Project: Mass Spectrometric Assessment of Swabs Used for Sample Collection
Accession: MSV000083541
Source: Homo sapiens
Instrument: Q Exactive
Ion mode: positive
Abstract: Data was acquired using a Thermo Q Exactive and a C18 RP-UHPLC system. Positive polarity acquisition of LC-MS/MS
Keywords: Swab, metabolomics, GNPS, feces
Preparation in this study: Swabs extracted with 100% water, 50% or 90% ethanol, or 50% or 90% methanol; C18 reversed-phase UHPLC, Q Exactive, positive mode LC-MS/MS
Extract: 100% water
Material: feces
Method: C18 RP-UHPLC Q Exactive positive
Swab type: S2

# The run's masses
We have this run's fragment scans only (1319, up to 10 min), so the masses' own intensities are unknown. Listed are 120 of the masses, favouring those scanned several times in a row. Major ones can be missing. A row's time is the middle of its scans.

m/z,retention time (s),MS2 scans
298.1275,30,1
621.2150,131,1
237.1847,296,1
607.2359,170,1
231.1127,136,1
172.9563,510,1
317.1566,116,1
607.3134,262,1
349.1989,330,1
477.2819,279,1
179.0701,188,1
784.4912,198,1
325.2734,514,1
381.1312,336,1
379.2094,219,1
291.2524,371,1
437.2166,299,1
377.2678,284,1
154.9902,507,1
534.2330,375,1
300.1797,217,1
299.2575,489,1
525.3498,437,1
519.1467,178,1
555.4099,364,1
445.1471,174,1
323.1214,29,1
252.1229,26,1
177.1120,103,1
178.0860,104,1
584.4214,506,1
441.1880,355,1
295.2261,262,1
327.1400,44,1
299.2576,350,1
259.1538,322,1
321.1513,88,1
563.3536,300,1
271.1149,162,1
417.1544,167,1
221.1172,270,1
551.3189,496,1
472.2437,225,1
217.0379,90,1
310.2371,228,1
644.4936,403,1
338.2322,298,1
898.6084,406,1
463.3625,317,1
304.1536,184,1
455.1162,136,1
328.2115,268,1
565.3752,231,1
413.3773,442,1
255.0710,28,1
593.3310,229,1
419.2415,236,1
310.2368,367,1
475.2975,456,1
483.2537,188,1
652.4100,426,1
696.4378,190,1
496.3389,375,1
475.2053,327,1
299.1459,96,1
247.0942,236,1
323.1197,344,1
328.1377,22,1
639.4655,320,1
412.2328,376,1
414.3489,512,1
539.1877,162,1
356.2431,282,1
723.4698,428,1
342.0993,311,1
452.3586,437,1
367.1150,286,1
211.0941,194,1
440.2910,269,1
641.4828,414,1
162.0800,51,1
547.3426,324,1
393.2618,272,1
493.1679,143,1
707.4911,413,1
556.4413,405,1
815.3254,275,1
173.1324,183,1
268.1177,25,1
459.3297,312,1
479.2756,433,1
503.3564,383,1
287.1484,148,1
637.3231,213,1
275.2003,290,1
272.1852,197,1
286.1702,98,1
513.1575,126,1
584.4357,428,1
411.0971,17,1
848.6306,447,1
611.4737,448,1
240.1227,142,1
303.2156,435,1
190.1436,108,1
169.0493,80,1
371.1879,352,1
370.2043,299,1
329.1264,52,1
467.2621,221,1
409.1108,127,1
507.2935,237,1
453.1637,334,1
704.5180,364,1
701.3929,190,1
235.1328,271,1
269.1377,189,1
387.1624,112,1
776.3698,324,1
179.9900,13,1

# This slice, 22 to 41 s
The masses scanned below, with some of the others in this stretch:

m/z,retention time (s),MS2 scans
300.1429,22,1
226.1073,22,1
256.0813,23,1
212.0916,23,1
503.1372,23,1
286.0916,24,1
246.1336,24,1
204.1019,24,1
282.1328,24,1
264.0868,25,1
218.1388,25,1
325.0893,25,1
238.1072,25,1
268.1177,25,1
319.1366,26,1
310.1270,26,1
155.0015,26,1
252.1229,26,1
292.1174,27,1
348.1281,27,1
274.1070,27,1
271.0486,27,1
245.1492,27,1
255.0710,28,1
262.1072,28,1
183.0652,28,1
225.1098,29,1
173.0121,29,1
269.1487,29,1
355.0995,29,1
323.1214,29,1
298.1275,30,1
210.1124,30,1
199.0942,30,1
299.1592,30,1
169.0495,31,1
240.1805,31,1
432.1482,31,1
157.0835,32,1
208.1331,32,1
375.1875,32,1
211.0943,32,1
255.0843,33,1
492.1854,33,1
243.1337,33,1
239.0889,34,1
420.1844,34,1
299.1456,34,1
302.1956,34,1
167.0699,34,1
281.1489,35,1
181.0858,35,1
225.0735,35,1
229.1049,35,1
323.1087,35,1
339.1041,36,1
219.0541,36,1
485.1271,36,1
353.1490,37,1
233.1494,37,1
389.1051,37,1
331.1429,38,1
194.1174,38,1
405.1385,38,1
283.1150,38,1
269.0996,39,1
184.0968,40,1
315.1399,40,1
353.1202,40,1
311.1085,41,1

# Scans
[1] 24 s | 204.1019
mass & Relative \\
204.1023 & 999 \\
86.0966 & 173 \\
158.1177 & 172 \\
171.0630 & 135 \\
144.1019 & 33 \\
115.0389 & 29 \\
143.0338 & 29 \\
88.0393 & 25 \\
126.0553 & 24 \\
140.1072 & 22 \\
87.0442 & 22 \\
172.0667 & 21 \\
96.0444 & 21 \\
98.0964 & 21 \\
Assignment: Ion formula probably C12H14NO2+. This ion alone may not settle the call.

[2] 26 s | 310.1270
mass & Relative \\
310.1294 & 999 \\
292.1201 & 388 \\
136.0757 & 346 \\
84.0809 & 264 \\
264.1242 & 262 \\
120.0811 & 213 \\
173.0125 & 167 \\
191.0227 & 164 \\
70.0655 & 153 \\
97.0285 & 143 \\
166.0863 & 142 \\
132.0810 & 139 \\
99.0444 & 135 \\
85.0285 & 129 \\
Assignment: Ion formula probably C15H20NO6+.
Peak formulas, by exact mass:
  310.1294 C15H20NO6+ (precursor)
  264.1242 C14H18NO4+ (CH2O2 lost)
  166.0863 C9H12NO2+ (C6H8O4 lost)
  136.0757 C8H10NO+ (C7H10O5 lost)
  132.0810 C9H10N+ (C6H10O6 lost)
  120.0811 C8H10N+ (C7H10O6 lost)
  99.0444 C5H7O2+
  97.0285 C5H5O2+
  85.0285 C4H5O2+
  84.0809 C5H10N+
  70.0655 C4H8N+

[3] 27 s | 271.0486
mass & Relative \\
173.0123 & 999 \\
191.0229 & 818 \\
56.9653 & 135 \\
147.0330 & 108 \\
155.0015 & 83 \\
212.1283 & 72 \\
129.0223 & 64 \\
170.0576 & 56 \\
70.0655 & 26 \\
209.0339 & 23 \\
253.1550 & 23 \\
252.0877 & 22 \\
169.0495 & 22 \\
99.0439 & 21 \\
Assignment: Reads as metal adduct ion.

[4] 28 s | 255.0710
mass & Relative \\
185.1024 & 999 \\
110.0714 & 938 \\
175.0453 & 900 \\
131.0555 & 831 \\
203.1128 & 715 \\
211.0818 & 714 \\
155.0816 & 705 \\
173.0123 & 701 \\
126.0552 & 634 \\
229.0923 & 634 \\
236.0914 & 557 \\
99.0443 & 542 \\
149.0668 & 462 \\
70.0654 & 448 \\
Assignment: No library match. No formula scored well. Precursor loses CO2 to 211.0818. Low-mass fragments fit 155.0816 C7H11N2O2+, 126.0552 C6H8NO2+, 110.0714 C5H8N3+, 70.0654 C4H8N+.

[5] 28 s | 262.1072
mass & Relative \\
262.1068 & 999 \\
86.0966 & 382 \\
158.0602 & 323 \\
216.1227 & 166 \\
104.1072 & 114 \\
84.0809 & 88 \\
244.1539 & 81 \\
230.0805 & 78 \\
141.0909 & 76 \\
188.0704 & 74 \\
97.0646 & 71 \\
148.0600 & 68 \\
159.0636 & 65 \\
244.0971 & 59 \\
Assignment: The ion is C14H16NO4+.
Peak formulas, by exact mass:
  262.1068 C14H16NO4+ (precursor)
  244.0971 C14H14NO3+ (H2O lost)
  230.0805 C13H12NO3+ (CH4O lost)
  188.0704 C11H10NO2+ (C3H6O2 lost)
  158.0602 C10H8NO+ (C4H8O3 lost)
  148.0600 C5H10NO4+ (C9H6 lost)
  141.0909 C8H13O2+ (C6H3NO2 lost)
  97.0646 C6H9O+ (C8H7NO3 lost)
  84.0809 C5H10N+ (C9H6O4 lost)

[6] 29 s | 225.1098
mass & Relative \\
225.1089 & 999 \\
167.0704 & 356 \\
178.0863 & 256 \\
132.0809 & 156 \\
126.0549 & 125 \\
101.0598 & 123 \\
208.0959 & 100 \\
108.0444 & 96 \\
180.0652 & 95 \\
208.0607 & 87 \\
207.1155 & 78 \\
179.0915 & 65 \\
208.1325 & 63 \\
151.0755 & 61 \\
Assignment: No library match. No formula scored well. Low-mass fragments fit 132.0809 C9H10N+, 101.0598 C5H9O2+.

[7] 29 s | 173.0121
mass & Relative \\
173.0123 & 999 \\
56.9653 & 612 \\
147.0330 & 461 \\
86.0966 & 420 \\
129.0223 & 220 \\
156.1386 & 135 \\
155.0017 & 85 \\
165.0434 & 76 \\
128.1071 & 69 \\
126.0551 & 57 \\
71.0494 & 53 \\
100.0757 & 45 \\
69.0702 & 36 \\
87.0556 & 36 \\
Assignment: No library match. No formula scored well. Precursor loses H2O to 155.0017, CO2 to 129.0223.

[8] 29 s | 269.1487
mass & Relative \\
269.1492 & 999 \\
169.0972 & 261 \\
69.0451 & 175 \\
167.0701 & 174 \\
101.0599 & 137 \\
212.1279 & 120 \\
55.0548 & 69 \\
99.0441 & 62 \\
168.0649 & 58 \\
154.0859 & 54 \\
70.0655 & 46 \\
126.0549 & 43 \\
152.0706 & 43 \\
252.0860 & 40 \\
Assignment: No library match. Tentative formulas, best first: C13H21N2O4+, score 0.90. If right, neutral C13H20N2O4, [M+H]+. Under C13H21N2O4+: fragment formulas: 212.1279 C11H18NO3+, 169.0972 C8H13N2O2+, 168.0649 C8H10NO3+, 167.0701 C9H11O3+, 154.0859 C8H12NO2+, 152.0706 C8H10NO2+, 126.0549 C6H8NO2+, 101.0599 C5H9O2+, 99.0441 C5H7O2+, 70.0655 C4H8N+, 69.0451 C3H5N2+, 55.0548 C4H7+.

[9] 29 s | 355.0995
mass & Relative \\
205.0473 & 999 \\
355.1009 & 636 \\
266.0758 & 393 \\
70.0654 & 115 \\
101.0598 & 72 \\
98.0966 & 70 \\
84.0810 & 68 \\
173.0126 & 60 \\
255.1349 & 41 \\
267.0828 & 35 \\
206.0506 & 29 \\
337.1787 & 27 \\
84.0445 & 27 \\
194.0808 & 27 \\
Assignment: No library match. No formula scored well. Low-mass fragments fit 101.0598 C5H9O2+, 98.0966 C6H12N+, 84.0810 C5H10N+, 70.0654 C4H8N+.

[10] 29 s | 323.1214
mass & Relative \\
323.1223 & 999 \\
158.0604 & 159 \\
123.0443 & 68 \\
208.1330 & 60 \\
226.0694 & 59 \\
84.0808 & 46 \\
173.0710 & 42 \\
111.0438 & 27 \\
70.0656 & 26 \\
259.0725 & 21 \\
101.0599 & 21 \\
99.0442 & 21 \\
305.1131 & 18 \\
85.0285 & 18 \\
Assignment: Ion formula probably C13H20N2NaO6+. This ion alone may not settle the call.
Peak formulas, by exact mass:
  323.1223 C13H20N2NaO6+ (precursor)
  226.0694 C8H13NNaO5+ (C5H7NO lost)
  208.1330 C12H18NO2+ (CH2NNaO4 lost)
  173.0710 C10H9N2O+
  158.0604 C10H8NO+
  123.0443 C7H7O2+
  111.0438 C6H7O2+
  101.0599 C5H9O2+
  99.0442 C5H7O2+
  85.0285 C4H5O2+
  84.0808 C5H10N+
  70.0656 C4H8N+

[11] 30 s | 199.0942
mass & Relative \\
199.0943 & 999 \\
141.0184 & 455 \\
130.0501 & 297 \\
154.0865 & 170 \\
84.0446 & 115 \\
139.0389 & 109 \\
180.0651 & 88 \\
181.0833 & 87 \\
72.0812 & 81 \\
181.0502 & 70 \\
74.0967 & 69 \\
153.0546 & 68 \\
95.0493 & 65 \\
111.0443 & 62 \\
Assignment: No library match. No formula scored well. Precursor loses H2O to 181.0833. Low-mass fragments fit 154.0865 C8H12NO2+, 153.0546 C8H9O3+, 139.0389 C7H7O3+, 130.0501 C5H8NO3+.

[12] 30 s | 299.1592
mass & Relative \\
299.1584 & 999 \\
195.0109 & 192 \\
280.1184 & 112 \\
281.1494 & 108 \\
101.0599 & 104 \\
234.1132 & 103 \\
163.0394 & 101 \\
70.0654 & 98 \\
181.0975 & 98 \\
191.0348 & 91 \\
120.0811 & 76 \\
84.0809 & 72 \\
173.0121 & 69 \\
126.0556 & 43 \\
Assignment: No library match. No formula scored well. Precursor loses H2O to 281.1494. Low-mass fragments fit 126.0556 C6H8NO2+, 120.0811 C8H10N+, 101.0599 C5H9O2+, 84.0809 C5H10N+, 70.0654 C4H8N+.

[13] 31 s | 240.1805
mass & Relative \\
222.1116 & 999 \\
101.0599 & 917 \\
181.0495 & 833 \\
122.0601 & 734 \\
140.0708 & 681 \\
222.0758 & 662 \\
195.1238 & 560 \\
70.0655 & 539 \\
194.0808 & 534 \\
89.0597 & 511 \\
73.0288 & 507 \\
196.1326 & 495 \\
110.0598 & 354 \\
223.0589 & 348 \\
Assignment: The ion is C10H26NO5+. This scan alone may not settle the call.

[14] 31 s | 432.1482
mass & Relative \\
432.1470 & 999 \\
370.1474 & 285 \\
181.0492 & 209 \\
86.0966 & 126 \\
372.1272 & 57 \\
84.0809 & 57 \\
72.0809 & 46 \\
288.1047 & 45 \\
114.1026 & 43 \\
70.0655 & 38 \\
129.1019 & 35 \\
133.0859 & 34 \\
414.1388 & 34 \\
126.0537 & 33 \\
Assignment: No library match. No formula scored well. Precursor loses H2O to 414.1388, C2H4O2 to 372.1272. Low-mass fragments fit 133.0859 C6H13O3+, 114.1026 C5H12N3+, 86.0966 C5H12N+, 84.0809 C5H10N+, 72.0809 C4H10N+, 70.0655 C4H8N+.

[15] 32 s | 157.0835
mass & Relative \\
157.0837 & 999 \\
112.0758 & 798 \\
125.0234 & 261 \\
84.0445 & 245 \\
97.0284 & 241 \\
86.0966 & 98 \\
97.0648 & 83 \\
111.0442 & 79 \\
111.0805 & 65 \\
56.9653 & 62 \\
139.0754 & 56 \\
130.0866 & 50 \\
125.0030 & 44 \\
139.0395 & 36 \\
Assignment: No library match. No formula scored well. Low-mass fragments fit 112.0758 C6H10NO+, 111.0442 C6H7O2+, 97.0284 C5H5O2+, 84.0445 C4H6NO+.

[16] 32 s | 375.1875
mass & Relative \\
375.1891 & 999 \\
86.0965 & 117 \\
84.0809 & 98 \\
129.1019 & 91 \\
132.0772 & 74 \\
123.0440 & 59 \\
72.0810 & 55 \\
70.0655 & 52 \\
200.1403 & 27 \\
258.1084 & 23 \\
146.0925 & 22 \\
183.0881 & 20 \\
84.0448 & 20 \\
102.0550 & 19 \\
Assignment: Ion formula probably C15H27N4O7+. The call may need more than this one scan.
Peak formulas, by exact mass:
  375.1891 C15H27N4O7+ (precursor)
  258.1084 C10H16N3O5+ (C5H11NO2 lost)
  200.1403 C9H18N3O2+ (C6H9NO5 lost)
  183.0881 C7H11N4O2+ (C8H16O5 lost)
  146.0925 C5H12N3O2+
  132.0772 C4H10N3O2+
  129.1019 C6H13N2O+
  123.0440 C7H7O2+
  102.0550 C4H8NO2+
  86.0965 C5H12N+
  84.0809 C5H10N+
  84.0448 C4H6NO+
  72.0810 C4H10N+
  70.0655 C4H8N+

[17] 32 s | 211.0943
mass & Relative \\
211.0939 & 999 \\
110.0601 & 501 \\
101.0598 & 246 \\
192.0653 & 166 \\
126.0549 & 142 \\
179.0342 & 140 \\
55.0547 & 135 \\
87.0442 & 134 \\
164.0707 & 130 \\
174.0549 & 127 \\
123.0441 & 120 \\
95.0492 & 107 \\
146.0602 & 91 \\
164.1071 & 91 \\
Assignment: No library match. No formula scored well. Low-mass fragments fit 101.0598 C5H9O2+, 87.0442 C4H7O2+, 55.0547 C4H7+.

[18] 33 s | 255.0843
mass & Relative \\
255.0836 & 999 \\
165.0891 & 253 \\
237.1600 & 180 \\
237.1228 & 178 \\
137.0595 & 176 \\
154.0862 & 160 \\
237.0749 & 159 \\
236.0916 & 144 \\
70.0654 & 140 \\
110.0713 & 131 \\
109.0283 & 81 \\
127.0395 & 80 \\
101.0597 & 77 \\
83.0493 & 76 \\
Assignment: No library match. No formula scored well. Precursor loses H2O to 237.0749. Low-mass fragments fit 127.0395 C6H7O3+, 110.0713 C5H8N3+, 109.0283 C6H5O2+, 101.0597 C5H9O2+, 83.0493 C5H7O+, 70.0654 C4H8N+.

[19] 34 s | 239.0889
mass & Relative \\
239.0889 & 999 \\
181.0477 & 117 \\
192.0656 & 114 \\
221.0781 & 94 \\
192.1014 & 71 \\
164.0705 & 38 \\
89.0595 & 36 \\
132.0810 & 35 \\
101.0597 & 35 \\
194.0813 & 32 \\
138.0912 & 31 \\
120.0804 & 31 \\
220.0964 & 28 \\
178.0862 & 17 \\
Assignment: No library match. No formula scored well. Precursor loses H2O to 221.0781. Low-mass fragments fit 132.0810 C9H10N+, 120.0804 C8H10N+, 101.0597 C5H9O2+, 89.0595 C4H9O2+.

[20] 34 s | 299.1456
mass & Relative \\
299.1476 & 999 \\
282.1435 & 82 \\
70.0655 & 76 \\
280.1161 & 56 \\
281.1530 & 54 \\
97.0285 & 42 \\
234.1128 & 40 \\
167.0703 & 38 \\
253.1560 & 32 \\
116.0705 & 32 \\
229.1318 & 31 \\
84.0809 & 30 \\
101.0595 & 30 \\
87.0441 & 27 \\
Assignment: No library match. No formula scored well. Low-mass fragments fit 116.0705 C5H10NO2+, 97.0285 C5H5O2+, 87.0441 C4H7O2+, 84.0809 C5H10N+, 70.0655 C4H8N+.

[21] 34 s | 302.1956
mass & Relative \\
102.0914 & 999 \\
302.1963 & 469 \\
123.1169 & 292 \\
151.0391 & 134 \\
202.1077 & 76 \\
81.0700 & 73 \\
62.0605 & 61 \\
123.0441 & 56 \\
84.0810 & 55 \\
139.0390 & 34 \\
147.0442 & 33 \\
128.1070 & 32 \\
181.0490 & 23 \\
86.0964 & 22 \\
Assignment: Ion formula probably C15H28NO5+.
Peak formulas, by exact mass:
  302.1963 C15H28NO5+ (precursor)
  202.1077 C9H16NO4+ (C6H12O lost)
  151.0391 C8H7O3+
  123.1169 C9H15+ (C6H13NO5 lost)
  123.0441 C7H7O2+
  102.0914 C5H12NO+
  84.0810 C5H10N+
  81.0700 C6H9+
  62.0605 C2H8NO+
Structure candidates for C15H27NO5 [M+H]+, most likely first:
  CC1(C)CC(O)CC(C)(C)N1CCOC(=O)CCC(=O)O (0.41)
  CC1(C)CC(OC(=O)CCC(=O)O)CC(C)(C)N1CCO (0.08)
  other (0.51)

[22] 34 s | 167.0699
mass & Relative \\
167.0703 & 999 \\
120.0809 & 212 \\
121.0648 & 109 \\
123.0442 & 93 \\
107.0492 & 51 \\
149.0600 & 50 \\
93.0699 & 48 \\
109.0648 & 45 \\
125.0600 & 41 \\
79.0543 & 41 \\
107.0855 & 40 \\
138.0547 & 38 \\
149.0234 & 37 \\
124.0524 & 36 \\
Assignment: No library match. No formula scored well. Precursor loses H2O to 149.0600, CH2O2 to 121.0648, C2H4O2 to 107.0492, C2H2O3 to 93.0699. Low-mass fragments fit 125.0600 C7H9O2+, 123.0442 C7H7O2+, 121.0648 C8H9O+, 109.0648 C7H9O+, 107.0855 C8H11+, 107.0492 C7H7O+, 93.0699 C7H9+, 79.0543 C6H7+.

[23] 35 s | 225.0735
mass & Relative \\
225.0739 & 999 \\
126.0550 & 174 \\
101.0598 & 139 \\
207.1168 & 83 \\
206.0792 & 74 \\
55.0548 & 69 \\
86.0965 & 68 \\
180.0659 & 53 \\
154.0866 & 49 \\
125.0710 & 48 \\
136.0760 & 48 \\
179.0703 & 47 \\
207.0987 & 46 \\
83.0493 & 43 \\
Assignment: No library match. No formula scored well. Low-mass fragments fit 101.0598 C5H9O2+, 83.0493 C5H7O+, 55.0548 C4H7+.

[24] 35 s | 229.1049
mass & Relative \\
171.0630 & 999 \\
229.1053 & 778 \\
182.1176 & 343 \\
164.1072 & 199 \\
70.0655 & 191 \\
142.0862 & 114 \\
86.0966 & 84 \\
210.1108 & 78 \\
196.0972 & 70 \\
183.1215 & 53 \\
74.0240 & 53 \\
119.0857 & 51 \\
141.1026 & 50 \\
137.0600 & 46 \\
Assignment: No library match. No formula scored well. Low-mass fragments fit 164.1072 C10H14NO+, 119.0857 C9H11+, 86.0966 C5H12N+, 70.0655 C4H8N+.

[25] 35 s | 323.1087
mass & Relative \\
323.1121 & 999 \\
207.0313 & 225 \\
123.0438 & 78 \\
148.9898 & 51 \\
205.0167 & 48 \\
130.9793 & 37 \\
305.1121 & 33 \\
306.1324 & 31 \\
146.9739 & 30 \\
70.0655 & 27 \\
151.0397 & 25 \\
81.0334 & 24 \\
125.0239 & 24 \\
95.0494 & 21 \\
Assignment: Reads as siloxane background ion.

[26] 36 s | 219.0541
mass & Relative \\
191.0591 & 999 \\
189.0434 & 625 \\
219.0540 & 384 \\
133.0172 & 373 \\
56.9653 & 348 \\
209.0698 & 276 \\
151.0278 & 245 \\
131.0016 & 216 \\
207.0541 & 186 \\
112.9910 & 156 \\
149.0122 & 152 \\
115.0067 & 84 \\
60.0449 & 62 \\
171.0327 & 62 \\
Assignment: Likely calcium adduct ion: CaC7H15O5+.

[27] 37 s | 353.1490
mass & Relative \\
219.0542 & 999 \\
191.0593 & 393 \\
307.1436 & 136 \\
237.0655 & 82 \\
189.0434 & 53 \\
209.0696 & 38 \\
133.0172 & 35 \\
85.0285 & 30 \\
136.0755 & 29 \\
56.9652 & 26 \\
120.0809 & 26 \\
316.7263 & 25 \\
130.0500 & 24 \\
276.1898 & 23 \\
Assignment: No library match. Tentative formulas, best first: C12H25N4O6S+, score 0.27. Precursor loses CH2O2 to 307.1436.

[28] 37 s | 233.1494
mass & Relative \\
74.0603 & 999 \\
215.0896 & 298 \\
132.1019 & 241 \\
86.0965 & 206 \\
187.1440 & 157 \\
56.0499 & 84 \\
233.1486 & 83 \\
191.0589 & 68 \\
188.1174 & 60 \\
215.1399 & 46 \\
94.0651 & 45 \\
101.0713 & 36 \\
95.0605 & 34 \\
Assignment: Ion C10H21N2O4+, likely [M+H]+ of C10H20N2O4; structure open. Likely class: Carboxylic acids and derivatives.
Peak formulas, by exact mass:
  233.1486 C10H21N2O4+ (precursor)
  215.1399 C10H19N2O3+ (H2O lost)
  187.1440 C9H19N2O2+ (CH2O2 lost)
  132.1019 C6H14NO2+ (C4H7NO2 lost)
  94.0651 C6H8N+
  86.0965 C5H12N+ (C5H9NO4 lost)
  74.0603 C3H8NO+ (C7H13NO3 lost)
  56.0499 C3H6N+ (C7H15NO4 lost)

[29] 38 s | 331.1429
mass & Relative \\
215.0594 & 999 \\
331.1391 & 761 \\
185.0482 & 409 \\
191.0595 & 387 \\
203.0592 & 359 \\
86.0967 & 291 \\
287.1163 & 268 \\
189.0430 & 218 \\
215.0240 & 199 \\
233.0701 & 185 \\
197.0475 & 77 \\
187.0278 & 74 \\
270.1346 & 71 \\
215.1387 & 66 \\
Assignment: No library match. No formula scored well. Low-mass fragments fit 86.0967 C5H12N+.

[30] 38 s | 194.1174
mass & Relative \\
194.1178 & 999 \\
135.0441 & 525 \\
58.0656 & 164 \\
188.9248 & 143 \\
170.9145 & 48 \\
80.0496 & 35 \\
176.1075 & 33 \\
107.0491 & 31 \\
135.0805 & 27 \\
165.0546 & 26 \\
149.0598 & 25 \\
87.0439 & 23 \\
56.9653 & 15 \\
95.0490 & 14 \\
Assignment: [M]+ of C11H16NO2; a weak lead is (4-carboxyphenyl)methyl-trimethylazanium, C[N+](C)(C)Cc1ccc(C(=O)O)cc1 or something close to it.
Peak formulas, by exact mass:
  194.1178 C11H16NO2+ (precursor)
  176.1075 C11H14NO+ (H2O lost)
  149.0598 C9H9O2+ (C2H7N lost)
  135.0805 C9H11O+ (C2H5NO lost)
  135.0441 C8H7O2+ (C3H9N lost)
  107.0491 C7H7O+ (C4H9NO lost)
  87.0439 C4H7O2+ (C7H9N lost)
  80.0496 C5H6N+ (C6H10O2 lost)
  58.0656 C3H8N+ (C8H8O2 lost)
Structure candidates for C11H16NO2 [M]+, most likely first:
  (4-carboxyphenyl)methyl-trimethylazanium, C[N+](C)(C)Cc1ccc(C(=O)O)cc1 (0.49)
  (3-carboxyphenyl)methyl-trimethylazanium, C[N+](C)(C)Cc1cccc(C(=O)O)c1 (0.03)
  other (0.48)

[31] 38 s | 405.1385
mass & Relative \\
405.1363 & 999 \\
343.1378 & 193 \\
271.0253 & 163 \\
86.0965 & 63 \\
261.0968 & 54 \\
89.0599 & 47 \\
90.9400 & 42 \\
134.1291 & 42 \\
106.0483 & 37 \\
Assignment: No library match. No formula scored well. Low-mass fragments fit 134.1291 C5H16N3O+, 89.0599 C4H9O2+, 86.0965 C5H12N+.

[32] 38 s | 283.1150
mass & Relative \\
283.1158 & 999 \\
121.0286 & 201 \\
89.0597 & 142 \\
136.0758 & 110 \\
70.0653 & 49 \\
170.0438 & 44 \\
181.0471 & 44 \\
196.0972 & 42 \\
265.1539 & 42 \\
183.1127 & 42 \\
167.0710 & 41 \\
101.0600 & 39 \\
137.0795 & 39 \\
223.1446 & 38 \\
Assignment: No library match. No formula scored well. Low-mass fragments fit 136.0758 C8H10NO+, 101.0600 C5H9O2+, 89.0597 C4H9O2+, 70.0653 C4H8N+.

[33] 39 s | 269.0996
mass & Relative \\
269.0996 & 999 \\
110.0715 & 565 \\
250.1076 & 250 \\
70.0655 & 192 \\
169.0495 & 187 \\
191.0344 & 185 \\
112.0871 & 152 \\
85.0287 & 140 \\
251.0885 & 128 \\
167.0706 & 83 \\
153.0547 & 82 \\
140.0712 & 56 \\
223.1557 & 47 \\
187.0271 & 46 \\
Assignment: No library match. No formula scored well. Precursor loses H2O to 251.0885. Low-mass fragments fit 140.0712 C7H10NO2+, 112.0871 C5H10N3+, 110.0715 C5H8N3+, 85.0287 C4H5O2+, 70.0655 C4H8N+.

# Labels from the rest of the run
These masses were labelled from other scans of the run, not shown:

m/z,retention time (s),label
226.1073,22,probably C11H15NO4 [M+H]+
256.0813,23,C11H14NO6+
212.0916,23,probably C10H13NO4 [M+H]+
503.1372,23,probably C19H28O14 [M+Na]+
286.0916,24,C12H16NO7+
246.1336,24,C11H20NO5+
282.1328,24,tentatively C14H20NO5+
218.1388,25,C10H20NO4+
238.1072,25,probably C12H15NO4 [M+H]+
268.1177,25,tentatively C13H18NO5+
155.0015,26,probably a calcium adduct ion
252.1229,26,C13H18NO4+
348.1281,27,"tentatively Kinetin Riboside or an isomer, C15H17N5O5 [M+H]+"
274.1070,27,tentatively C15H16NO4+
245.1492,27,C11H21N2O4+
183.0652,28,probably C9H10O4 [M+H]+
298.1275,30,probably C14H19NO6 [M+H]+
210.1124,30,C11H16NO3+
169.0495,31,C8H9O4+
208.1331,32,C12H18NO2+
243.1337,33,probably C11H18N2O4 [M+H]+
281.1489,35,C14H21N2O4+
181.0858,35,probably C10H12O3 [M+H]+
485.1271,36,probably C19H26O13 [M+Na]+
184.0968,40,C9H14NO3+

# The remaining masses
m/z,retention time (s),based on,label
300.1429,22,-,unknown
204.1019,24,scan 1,tentatively C12H14NO2+
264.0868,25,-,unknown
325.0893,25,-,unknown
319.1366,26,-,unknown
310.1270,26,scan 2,tentatively C15H20NO6+
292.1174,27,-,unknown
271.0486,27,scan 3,probably a metal adduct ion
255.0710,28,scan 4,unknown
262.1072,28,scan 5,C14H16NO4+
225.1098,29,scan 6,unknown
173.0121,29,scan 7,unknown
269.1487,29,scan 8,unknown
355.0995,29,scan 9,unknown
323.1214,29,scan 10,tentatively C13H20N2NaO6+
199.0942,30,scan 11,unknown
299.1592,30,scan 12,unknown
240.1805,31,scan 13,probably C10H26NO5+
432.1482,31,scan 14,unknown
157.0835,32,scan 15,unknown
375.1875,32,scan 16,tentatively C15H27N4O7+
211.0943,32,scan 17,unknown
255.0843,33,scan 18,unknown
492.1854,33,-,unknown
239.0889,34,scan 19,unknown
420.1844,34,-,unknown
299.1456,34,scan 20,unknown
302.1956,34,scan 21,tentatively C15H28NO5+
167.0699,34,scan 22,unknown
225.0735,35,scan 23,unknown
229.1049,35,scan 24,unknown
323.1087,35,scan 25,probably a siloxane background ion
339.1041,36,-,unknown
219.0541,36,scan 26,probably a calcium adduct ion
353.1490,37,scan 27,unknown
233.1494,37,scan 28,probably C10H20N2O4 [M+H]+
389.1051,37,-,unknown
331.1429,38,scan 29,unknown
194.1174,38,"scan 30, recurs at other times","tentatively (4-carboxyphenyl)methyl-trimethylazanium or an isomer, C11H16NO2 [M]+, usually a lab contaminant (perhaps background, or a peak's tail)"
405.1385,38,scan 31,unknown
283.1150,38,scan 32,unknown
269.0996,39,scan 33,unknown
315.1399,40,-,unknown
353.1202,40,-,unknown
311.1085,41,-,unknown